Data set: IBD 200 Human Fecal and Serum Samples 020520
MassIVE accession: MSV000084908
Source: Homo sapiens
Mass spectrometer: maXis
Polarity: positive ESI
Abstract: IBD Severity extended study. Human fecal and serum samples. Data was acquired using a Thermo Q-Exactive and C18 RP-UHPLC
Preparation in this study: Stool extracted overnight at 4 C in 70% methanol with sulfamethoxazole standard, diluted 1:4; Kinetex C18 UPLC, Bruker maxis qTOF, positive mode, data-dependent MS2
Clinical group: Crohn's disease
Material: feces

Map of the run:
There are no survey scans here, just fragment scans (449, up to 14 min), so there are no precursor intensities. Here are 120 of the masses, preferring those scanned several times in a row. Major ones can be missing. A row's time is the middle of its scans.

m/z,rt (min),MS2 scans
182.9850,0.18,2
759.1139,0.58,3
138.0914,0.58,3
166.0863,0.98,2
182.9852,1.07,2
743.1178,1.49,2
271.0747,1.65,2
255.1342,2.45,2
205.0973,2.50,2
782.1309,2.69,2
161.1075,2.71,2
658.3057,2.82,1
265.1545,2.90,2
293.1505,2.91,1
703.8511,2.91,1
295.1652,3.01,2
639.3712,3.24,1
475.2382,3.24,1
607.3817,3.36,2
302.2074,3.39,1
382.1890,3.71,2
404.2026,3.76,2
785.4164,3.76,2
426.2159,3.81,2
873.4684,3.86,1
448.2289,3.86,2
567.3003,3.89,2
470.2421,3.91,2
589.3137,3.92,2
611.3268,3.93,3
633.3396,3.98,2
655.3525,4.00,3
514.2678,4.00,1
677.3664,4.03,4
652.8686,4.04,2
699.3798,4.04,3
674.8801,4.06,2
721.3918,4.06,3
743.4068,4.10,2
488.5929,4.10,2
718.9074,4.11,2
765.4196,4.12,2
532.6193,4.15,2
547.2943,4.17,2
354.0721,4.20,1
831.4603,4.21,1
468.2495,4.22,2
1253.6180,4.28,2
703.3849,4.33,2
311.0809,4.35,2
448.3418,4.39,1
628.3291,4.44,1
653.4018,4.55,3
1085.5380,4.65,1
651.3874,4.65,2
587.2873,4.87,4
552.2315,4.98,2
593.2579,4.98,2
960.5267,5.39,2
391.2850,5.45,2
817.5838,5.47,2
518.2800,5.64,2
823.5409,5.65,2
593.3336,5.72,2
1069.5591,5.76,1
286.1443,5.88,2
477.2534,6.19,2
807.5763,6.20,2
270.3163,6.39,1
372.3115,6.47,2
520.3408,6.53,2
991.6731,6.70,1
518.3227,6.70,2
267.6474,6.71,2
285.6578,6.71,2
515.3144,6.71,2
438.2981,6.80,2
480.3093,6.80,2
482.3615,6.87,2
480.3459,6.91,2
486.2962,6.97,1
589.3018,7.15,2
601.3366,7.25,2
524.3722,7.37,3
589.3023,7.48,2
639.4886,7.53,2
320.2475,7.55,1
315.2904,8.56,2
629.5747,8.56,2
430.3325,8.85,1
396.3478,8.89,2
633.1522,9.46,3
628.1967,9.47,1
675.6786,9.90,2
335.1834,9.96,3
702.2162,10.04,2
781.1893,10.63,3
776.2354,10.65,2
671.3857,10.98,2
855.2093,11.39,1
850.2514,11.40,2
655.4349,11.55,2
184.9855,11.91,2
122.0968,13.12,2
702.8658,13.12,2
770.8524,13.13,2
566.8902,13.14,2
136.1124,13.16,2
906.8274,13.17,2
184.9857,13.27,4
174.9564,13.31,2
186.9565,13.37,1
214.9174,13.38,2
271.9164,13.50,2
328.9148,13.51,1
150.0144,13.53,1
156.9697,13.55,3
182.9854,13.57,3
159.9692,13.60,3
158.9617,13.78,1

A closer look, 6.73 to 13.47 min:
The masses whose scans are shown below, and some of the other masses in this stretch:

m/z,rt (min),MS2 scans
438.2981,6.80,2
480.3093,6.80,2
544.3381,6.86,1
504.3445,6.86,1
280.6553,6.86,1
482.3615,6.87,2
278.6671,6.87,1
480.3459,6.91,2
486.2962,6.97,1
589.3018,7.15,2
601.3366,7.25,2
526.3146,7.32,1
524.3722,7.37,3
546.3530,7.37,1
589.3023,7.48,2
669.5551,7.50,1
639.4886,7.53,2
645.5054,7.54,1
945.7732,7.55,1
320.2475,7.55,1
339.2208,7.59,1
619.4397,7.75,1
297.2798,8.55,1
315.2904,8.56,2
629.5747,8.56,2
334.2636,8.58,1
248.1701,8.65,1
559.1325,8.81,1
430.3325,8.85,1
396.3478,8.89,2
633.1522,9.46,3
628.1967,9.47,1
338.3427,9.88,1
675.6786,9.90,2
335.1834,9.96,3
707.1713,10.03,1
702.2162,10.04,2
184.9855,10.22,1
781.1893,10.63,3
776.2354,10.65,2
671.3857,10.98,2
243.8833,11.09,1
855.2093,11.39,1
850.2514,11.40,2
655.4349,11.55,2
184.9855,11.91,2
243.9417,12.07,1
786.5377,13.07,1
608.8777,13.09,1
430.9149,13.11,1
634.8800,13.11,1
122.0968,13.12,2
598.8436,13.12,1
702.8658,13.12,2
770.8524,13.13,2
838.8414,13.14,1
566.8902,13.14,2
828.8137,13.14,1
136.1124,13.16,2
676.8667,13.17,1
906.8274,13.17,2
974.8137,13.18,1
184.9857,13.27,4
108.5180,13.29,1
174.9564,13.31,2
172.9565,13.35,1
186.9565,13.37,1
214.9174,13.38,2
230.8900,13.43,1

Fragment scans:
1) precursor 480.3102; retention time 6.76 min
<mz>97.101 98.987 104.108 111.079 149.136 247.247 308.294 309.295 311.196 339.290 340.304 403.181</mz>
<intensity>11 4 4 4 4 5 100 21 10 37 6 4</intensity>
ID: lysophosphatidylethanolamine; LPE 18:1; C23H46NO7P; [M+H]+.
Assigned peaks: 97.101 = C7H13+ | 308.294 = C20H38NO+ loss of C3H9O6P | 339.290 = C21H39O3+ loss of C2H8NO4P

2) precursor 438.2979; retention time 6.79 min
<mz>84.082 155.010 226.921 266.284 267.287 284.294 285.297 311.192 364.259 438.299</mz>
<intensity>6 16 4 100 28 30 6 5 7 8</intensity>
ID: Ion C21H45NO6P+, likely [M+H]+ of C21H44NO6P; structure open. Likely class: Glycerophospholipids.
Assigned peaks: 155.010 = C3H8O5P+ | 266.284 = C18H36N+ loss of C3H9O6P | 284.294 = C18H38NO+ loss of C3H7O5P | 438.299 = C21H45NO6P+ (precursor)

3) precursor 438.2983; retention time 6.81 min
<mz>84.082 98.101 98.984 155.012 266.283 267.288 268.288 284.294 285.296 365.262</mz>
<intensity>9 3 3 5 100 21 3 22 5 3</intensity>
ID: Best ion formula, uncertain: C21H45NO6P+. This spectrum alone may not be enough to confirm it.
Assigned peaks: 266.283 = C18H36N+ loss of C3H9O6P | 284.294 = C18H38NO+ loss of C3H7O5P
Possible structures for C21H44NO6P [M+H]+ (probability): CCCCCCCCCCCCCCC=CNCCOP(=O)(O)OCC(O)CO (in silico): 0.04 | CCCCCCCCCCCCCCC=COCC(CO)OP(=O)(O)OCCN: 0.03 | other: 0.93

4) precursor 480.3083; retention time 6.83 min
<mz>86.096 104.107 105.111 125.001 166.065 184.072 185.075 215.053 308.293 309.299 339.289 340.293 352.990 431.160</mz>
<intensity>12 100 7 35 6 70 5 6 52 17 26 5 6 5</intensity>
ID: Ion formula C23H47NO7P+; adduct and structure open. A better scan would help confirm this.

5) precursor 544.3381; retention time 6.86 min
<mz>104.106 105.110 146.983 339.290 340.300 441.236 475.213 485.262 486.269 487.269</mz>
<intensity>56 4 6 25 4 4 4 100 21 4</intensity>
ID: Ion C26H52NNaO7P+, likely [M+Na]+ of C26H52NO7P; structure open. Likely class: Glycerophospholipids.
Assigned peaks: 104.106 = C5H14NO+ | 146.983 = C2H5NaO4P+ | 339.290 = C21H39O3+ | 340.300 = C24H38N+ | 485.262 = C23H43NaO7P+ loss of C3H9N

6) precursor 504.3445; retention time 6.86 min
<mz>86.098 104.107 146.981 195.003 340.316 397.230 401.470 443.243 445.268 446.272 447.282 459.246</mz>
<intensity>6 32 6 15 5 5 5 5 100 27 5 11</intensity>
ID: A weak lead: LPC O-16:0, C24H52NO6P, [M+Na]+.
Assigned peaks: 104.107 = C5H14NO+ | 195.003 = C3H9NaO6P+ | 445.268 = C21H43NaO6P+ loss of C3H9N

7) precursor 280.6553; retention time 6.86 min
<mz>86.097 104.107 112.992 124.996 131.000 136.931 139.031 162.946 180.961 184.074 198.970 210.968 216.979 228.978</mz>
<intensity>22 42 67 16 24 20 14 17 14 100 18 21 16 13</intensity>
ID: Likely inorganic or metal-containing ion.

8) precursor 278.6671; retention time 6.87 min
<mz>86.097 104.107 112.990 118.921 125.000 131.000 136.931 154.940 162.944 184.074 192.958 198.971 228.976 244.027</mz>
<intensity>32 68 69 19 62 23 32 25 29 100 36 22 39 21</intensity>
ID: Not annotated.

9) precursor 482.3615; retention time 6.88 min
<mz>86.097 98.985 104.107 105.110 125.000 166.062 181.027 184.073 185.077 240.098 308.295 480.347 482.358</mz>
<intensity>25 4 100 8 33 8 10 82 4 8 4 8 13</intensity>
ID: Comes out with scan 6, and the two masses fit one molecule, C24H52NO6P, as [M+Na]+ there and [M+H]+ here. [M+H]+ of LPC O-16:0, C24H52NO6P; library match, given at the level the spectrum supports. Branching and the place of the chain on the backbone are not determined. Class: ether lysophosphatidylcholine.
Assigned peaks: 86.097 = C5H12N+ | 98.985 = H4O4P+ | 104.107 = C5H14NO+ | 125.000 = C2H6O4P+ | 166.062 = C5H13NO3P+ | 184.073 = C5H15NO4P+ | 482.358 = C24H53NO6P+ (precursor)

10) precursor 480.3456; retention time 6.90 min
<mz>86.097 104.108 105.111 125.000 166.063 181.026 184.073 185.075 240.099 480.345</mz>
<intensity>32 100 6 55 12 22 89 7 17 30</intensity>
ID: Ion formula C24H51NO6P+; adduct and structure open. Likely class: Glycerophospholipids.
Assigned peaks: 86.097 = C5H12N+ | 104.108 = C5H14NO+ | 125.000 = C2H6O4P+ | 166.063 = C5H13NO3P+ | 181.026 = C5H10O5P+ | 184.073 = C5H15NO4P+ | 240.099 = C8H19NO5P+ | 480.345 = C24H51NO6P+ (precursor)

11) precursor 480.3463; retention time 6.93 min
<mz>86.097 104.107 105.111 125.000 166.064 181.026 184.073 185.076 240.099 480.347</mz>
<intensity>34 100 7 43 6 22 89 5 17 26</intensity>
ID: Ion formula C24H51NO6P+; adduct and structure open. Likely class: Glycerophospholipids.
Assigned peaks: 86.097 = C5H12N+ | 104.107 = C5H14NO+ | 125.000 = C2H6O4P+ | 181.026 = C5H10O5P+ | 184.073 = C5H15NO4P+ | 240.099 = C8H19NO5P+ | 480.347 = C24H51NO6P+ (precursor)

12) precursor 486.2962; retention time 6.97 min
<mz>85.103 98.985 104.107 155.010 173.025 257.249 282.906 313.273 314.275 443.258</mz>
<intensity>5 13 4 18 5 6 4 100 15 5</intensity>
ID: Likely the lipid LPE O-18:2 (C23H46NO6P, [M+Na]+). Another ion of the same compound would help confirm this.
Assigned peaks: 104.107 = C5H14NO+ | 257.249 = C16H33O2+ | 313.273 = C19H37O3+ loss of C4H9NNaO3P

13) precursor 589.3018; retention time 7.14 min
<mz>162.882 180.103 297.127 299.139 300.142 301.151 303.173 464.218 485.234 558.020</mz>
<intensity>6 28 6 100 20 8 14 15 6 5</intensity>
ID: Tentatively C=CC1=C(C)C(Cc2[nH]c(Cc3[nH]c(C=C4NC(=O)C(C)=C4CC)c(C)c3CCC(=O)O)c(CCC(=O)O)c2C)NC1=O or a related isomer (C33H40N4O6, [M+H]+). Likely class: Tetrapyrroles and derivatives.
Assigned peaks: 180.103 = C10H14NO2+ | 297.127 = C22H17O+ | 299.139 = C17H19N2O3+ | 301.151 = C12H21N4O5+ | 303.173 = C20H21N3+• | 464.218 = C26H30N3O5+ loss of C7H11NO

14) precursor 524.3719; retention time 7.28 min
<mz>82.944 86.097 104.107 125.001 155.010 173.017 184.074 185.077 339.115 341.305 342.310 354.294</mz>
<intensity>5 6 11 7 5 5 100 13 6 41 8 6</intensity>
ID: Level 3: LPC 18:0 | C26H54NO7P | [M+H]+. Branching and the place of the chain on the backbone are not determined.
Assigned peaks: 86.097 = C5H12N+ | 104.107 = C5H14NO+ | 155.010 = C3H8O5P+ | 184.074 = C5H15NO4P+ | 341.305 = C21H41O3+ loss of C5H14NO4P

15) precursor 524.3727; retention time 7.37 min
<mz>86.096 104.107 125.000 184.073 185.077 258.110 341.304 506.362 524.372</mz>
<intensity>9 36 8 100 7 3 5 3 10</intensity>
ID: Fragments are those of a lysophosphatidylcholine. Mass fits LPC 18:0, C26H54NO7P, as [M+H]+.
Assigned peaks: 86.096 = C5H12N+ | 104.107 = C5H14NO+ | 125.000 = C2H6O4P+ | 184.073 = C5H15NO4P+ | 341.304 = C21H41O3+ loss of C5H14NO4P | 524.372 = C26H55NO7P+ (precursor)

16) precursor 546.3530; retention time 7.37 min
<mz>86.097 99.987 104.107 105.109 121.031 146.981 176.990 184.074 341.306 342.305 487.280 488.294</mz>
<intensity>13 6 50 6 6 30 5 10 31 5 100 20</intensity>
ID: Appears at about the same time as scan 14, and the two masses fit one molecule, C26H54NO7P, as [M+H]+ there and [M+Na]+ here. C26H54NO7P, seen as [M+Na]+: LPC 18:0. Belongs to lysophosphatidylcholine.
Assigned peaks: 104.107 = C5H14NO+ | 146.981 = C2H5NaO4P+ | 341.306 = C21H41O3+ | 487.280 = C23H45NaO7P+ loss of C3H9N

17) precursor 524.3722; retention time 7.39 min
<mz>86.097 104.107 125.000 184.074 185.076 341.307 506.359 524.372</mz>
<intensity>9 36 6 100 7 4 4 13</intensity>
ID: Fragments are those of a lysophosphatidylcholine. Mass fits LPC 18:0, C26H54NO7P, as [M+H]+. The spectrum gives chain length, not branching or attachment site.
Assigned peaks: 86.097 = C5H12N+ | 104.107 = C5H14NO+ | 125.000 = C2H6O4P+ | 184.074 = C5H15NO4P+ | 341.307 = C21H41O3+ loss of C5H14NO4P | 524.372 = C26H55NO7P+ (precursor)

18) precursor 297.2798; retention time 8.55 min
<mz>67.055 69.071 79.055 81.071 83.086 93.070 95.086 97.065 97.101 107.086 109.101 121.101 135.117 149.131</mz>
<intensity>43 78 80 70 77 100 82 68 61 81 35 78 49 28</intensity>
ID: Ion formula C19H37O2+; adduct and structure open. Likely class: Fatty Acyls.
Assigned peaks: 67.055 = C5H7+ | 81.071 = C6H9+ | 83.086 = C6H11+ | 93.070 = C7H9+ | 95.086 = C7H11+ | 97.065 = C6H9O+ | 97.101 = C7H13+ | 107.086 = C8H11+ | 109.101 = C8H13+ loss of C11H24O2 | 121.101 = C9H13+ | 135.117 = C10H15+

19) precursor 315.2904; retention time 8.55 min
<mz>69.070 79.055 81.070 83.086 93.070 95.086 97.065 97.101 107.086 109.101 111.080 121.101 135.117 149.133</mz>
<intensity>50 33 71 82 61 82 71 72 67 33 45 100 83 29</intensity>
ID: Ion C19H39O3+, likely [M+H]+ of C19H38O3; structure open.
Assigned peaks: 69.070 = C5H9+ | 79.055 = C6H7+ | 81.070 = C6H9+ | 83.086 = C6H11+ | 93.070 = C7H9+ | 95.086 = C7H11+ | 97.065 = C6H9O+ | 97.101 = C7H13+ | 107.086 = C8H11+ | 109.101 = C8H13+ | 111.080 = C7H11O+ | 121.101 = C9H13+ | 135.117 = C10H15+ | 149.133 = C11H17+

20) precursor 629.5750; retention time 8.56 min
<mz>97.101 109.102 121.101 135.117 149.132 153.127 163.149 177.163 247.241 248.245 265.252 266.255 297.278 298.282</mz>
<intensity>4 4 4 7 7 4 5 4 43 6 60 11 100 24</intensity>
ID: Ion formula C38H77O6+; adduct and structure open.
Assigned peaks: 121.101 = C9H13+ | 135.117 = C10H15+ | 149.132 = C11H17+ | 153.127 = C10H17O+ | 163.149 = C12H19+ | 247.241 = C18H31+ | 265.252 = C18H33O+ | 297.278 = C19H37O2+

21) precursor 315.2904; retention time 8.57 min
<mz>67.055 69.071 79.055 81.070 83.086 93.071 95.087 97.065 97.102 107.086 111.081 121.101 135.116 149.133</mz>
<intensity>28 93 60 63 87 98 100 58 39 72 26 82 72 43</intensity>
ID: Ion C19H39O3+, likely [M+H]+ of C19H38O3; structure open.
Assigned peaks: 79.055 = C6H7+ | 81.070 = C6H9+ | 83.086 = C6H11+ | 93.071 = C7H9+ | 95.087 = C7H11+ | 97.065 = C6H9O+ | 97.102 = C7H13+ | 107.086 = C8H11+ | 111.081 = C7H11O+ | 121.101 = C9H13+ | 135.116 = C10H15+ | 149.133 = C11H17+

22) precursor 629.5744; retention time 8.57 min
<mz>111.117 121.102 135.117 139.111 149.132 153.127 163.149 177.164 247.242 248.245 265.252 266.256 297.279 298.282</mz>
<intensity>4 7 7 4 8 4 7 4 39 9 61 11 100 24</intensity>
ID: Ion formula C38H77O6+; adduct and structure open.
Assigned peaks: 111.117 = C8H15+ | 121.102 = C9H13+ | 135.117 = C10H15+ | 149.132 = C11H17+ | 163.149 = C12H19+ | 177.164 = C13H21+ | 247.242 = C18H31+ | 265.252 = C18H33O+ | 297.279 = C19H37O2+

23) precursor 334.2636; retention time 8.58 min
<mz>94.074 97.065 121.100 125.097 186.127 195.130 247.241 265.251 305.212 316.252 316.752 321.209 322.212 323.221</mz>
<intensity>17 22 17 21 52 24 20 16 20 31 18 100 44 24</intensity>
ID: Precursor loses H2O to 316.252. By mass alone: 125.097 C8H13O+, 97.065 C6H9O+.

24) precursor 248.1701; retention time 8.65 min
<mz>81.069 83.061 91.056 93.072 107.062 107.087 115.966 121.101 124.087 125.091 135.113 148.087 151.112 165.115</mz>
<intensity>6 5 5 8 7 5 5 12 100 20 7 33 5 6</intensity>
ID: By mass alone: 135.113 C5H15N2O2+.

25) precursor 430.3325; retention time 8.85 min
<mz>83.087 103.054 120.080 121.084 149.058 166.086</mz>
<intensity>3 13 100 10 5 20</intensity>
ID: Ion C27H44NO3+, likely [M+H]+ of C27H43NO3; structure open. Likely class: Carboxylic acids and derivatives.
Assigned peaks: 103.054 = C8H7+ | 120.080 = C8H10N+ | 166.086 = C9H12NO2+

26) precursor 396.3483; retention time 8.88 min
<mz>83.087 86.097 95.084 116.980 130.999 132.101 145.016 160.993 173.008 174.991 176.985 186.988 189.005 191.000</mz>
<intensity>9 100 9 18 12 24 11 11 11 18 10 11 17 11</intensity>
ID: Likely the lipid FA 18:1 amide of leucine (C24H45NO3, [M+H]+).
Assigned peaks: 86.097 = C5H12N+ | 132.101 = C6H14NO2+

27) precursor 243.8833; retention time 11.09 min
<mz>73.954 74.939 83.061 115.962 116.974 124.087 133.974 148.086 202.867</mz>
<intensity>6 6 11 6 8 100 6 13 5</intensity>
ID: Unknown.

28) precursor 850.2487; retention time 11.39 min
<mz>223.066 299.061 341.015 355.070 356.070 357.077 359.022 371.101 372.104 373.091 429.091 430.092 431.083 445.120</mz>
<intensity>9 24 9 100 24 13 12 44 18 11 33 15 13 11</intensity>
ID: Likely siloxane background ion. A better scan would help confirm this.

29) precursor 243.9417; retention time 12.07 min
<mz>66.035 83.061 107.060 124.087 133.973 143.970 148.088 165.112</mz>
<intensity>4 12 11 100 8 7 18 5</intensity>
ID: No annotation.

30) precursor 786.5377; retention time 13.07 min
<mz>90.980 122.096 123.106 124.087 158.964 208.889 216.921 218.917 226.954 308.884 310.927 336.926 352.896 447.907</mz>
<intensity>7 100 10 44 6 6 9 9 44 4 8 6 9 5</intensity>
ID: By mass alone: 124.087 C6H10N3+, 122.096 C8H12N+.

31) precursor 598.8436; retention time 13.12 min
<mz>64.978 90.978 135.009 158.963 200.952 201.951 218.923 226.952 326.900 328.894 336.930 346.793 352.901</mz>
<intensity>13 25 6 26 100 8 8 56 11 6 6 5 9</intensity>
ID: Likely inorganic or metal-containing ion.

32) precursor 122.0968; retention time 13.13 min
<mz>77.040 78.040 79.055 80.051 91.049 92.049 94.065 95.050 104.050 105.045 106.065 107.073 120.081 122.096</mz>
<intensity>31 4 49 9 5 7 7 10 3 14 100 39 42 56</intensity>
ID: Ion formula C8H12N+; adduct and structure open.
Assigned peaks: 79.055 = C6H7+ loss of C2H5N | 92.049 = C6H6N+ loss of C2H6 | 94.065 = C6H8N+ loss of C2H4 | 106.065 = C7H8N+ loss of CH4 | 107.073 = C7H9N+• | 122.096 = C8H12N+ (precursor)

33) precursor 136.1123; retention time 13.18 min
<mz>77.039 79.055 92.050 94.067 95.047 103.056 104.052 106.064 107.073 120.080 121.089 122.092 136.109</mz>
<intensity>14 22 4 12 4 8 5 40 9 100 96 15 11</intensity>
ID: Ion formula C9H14N+; adduct and structure open.
Assigned peaks: 77.039 = C6H5+ loss of C3H9N | 79.055 = C6H7+ loss of C3H7N | 92.050 = C6H6N+ loss of C3H8 | 106.064 = C7H8N+ loss of C2H6 | 120.080 = C8H10N+ loss of CH4 | 121.089 = C8H11N+•

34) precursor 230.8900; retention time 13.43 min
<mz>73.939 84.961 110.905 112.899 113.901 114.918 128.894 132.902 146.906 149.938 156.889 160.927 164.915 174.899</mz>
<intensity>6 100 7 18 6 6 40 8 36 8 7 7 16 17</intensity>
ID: Likely inorganic or metal-containing ion. A better scan would help confirm this.

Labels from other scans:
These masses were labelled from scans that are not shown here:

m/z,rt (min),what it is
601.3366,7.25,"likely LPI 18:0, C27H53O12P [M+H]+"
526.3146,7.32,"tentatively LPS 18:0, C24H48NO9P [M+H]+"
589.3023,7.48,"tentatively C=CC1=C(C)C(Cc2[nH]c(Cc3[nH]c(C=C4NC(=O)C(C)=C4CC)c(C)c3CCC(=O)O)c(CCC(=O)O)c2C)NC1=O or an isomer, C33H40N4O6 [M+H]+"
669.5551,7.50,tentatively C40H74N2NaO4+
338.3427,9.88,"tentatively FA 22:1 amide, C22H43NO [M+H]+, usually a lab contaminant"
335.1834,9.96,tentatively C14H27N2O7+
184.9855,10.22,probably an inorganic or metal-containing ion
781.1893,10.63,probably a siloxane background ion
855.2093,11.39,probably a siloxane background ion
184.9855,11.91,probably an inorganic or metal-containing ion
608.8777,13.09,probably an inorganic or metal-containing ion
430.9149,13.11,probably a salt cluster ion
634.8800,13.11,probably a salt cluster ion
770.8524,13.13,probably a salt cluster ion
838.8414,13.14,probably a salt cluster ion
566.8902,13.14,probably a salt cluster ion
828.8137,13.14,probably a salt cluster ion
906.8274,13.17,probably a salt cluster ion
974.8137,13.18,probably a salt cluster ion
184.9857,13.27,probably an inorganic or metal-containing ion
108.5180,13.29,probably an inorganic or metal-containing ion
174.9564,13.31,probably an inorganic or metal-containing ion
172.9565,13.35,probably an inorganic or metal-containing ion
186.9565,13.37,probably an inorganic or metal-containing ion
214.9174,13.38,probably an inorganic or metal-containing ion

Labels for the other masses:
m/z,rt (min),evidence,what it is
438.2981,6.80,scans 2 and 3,probably C21H44NO6P [M+H]+
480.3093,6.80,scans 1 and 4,"LPE 18:1, C23H46NO7P [M+H]+"
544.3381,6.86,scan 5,probably C26H52NO7P [M+Na]+
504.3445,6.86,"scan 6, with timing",probably [M+Na]+ of the molecule that gives 482.3615 (putatively LPC O-16:0)
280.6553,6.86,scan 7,probably an inorganic or metal-containing ion
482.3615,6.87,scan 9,"putatively LPC O-16:0, C24H52NO6P [M+H]+"
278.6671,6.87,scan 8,unknown
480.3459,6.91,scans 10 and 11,C24H51NO6P+
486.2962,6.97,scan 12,"likely LPE O-18:2, C23H46NO6P [M+Na]+"
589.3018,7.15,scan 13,"tentatively C=CC1=C(C)C(Cc2[nH]c(Cc3[nH]c(C=C4NC(=O)C(C)=C4CC)c(C)c3CCC(=O)O)c(CCC(=O)O)c2C)NC1=O or an isomer, C33H40N4O6 [M+H]+"
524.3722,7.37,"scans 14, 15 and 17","LPC 18:0, C26H54NO7P [M+H]+"
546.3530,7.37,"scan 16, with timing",probably [M+Na]+ of the molecule that gives 524.3722 (LPC 18:0)
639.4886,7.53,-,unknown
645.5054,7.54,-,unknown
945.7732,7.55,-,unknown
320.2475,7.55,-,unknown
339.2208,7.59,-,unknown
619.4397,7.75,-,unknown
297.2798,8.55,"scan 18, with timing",probably [M+H-H2O]+ of the molecule that gives 315.2904 (C19H38O3)
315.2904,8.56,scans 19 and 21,probably C19H38O3 [M+H]+
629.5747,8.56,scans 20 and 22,C38H77O6+
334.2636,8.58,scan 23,unknown
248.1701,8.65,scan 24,unknown
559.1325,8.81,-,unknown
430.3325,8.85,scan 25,probably C27H43NO3 [M+H]+
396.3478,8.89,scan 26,"likely FA 18:1 amide of leucine, C24H45NO3 [M+H]+"
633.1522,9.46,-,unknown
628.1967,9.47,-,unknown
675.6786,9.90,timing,"probably [2M+H]+ of the molecule that gives 338.3427 (tentatively FA 22:1 amide), usually a lab contaminant"
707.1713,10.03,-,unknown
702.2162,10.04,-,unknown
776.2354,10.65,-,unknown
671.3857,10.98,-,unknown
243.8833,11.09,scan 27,unknown
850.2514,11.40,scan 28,probably a siloxane background ion
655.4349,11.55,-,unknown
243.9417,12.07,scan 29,unknown
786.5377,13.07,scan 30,unknown
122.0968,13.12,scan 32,C8H12N+
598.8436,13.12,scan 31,probably an inorganic or metal-containing ion
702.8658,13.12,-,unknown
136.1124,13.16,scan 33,C9H14N+
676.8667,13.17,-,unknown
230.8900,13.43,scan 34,probably an inorganic or metal-containing ion

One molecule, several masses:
- At 6.87 min, 2 masses probably come from one molecule, putatively LPC O-16:0 (C24H52NO6P): 482.3615 [M+H]+ and 504.3445 [M+Na]+.
- At 7.37 min, 2 masses probably come from one molecule, LPC 18:0 (C26H54NO7P): 524.3722 [M+H]+ and 546.3530 [M+Na]+.
- At 8.56 min, 2 masses probably come from one molecule, C19H38O3: 315.2904 [M+H]+ and 297.2798 [M+H-H2O]+.
- At 9.88 min, 2 masses probably come from one molecule, tentatively FA 22:1 amide (C22H43NO), usually a lab contaminant: 338.3427 [M+H]+ and 675.6786 [2M+H]+.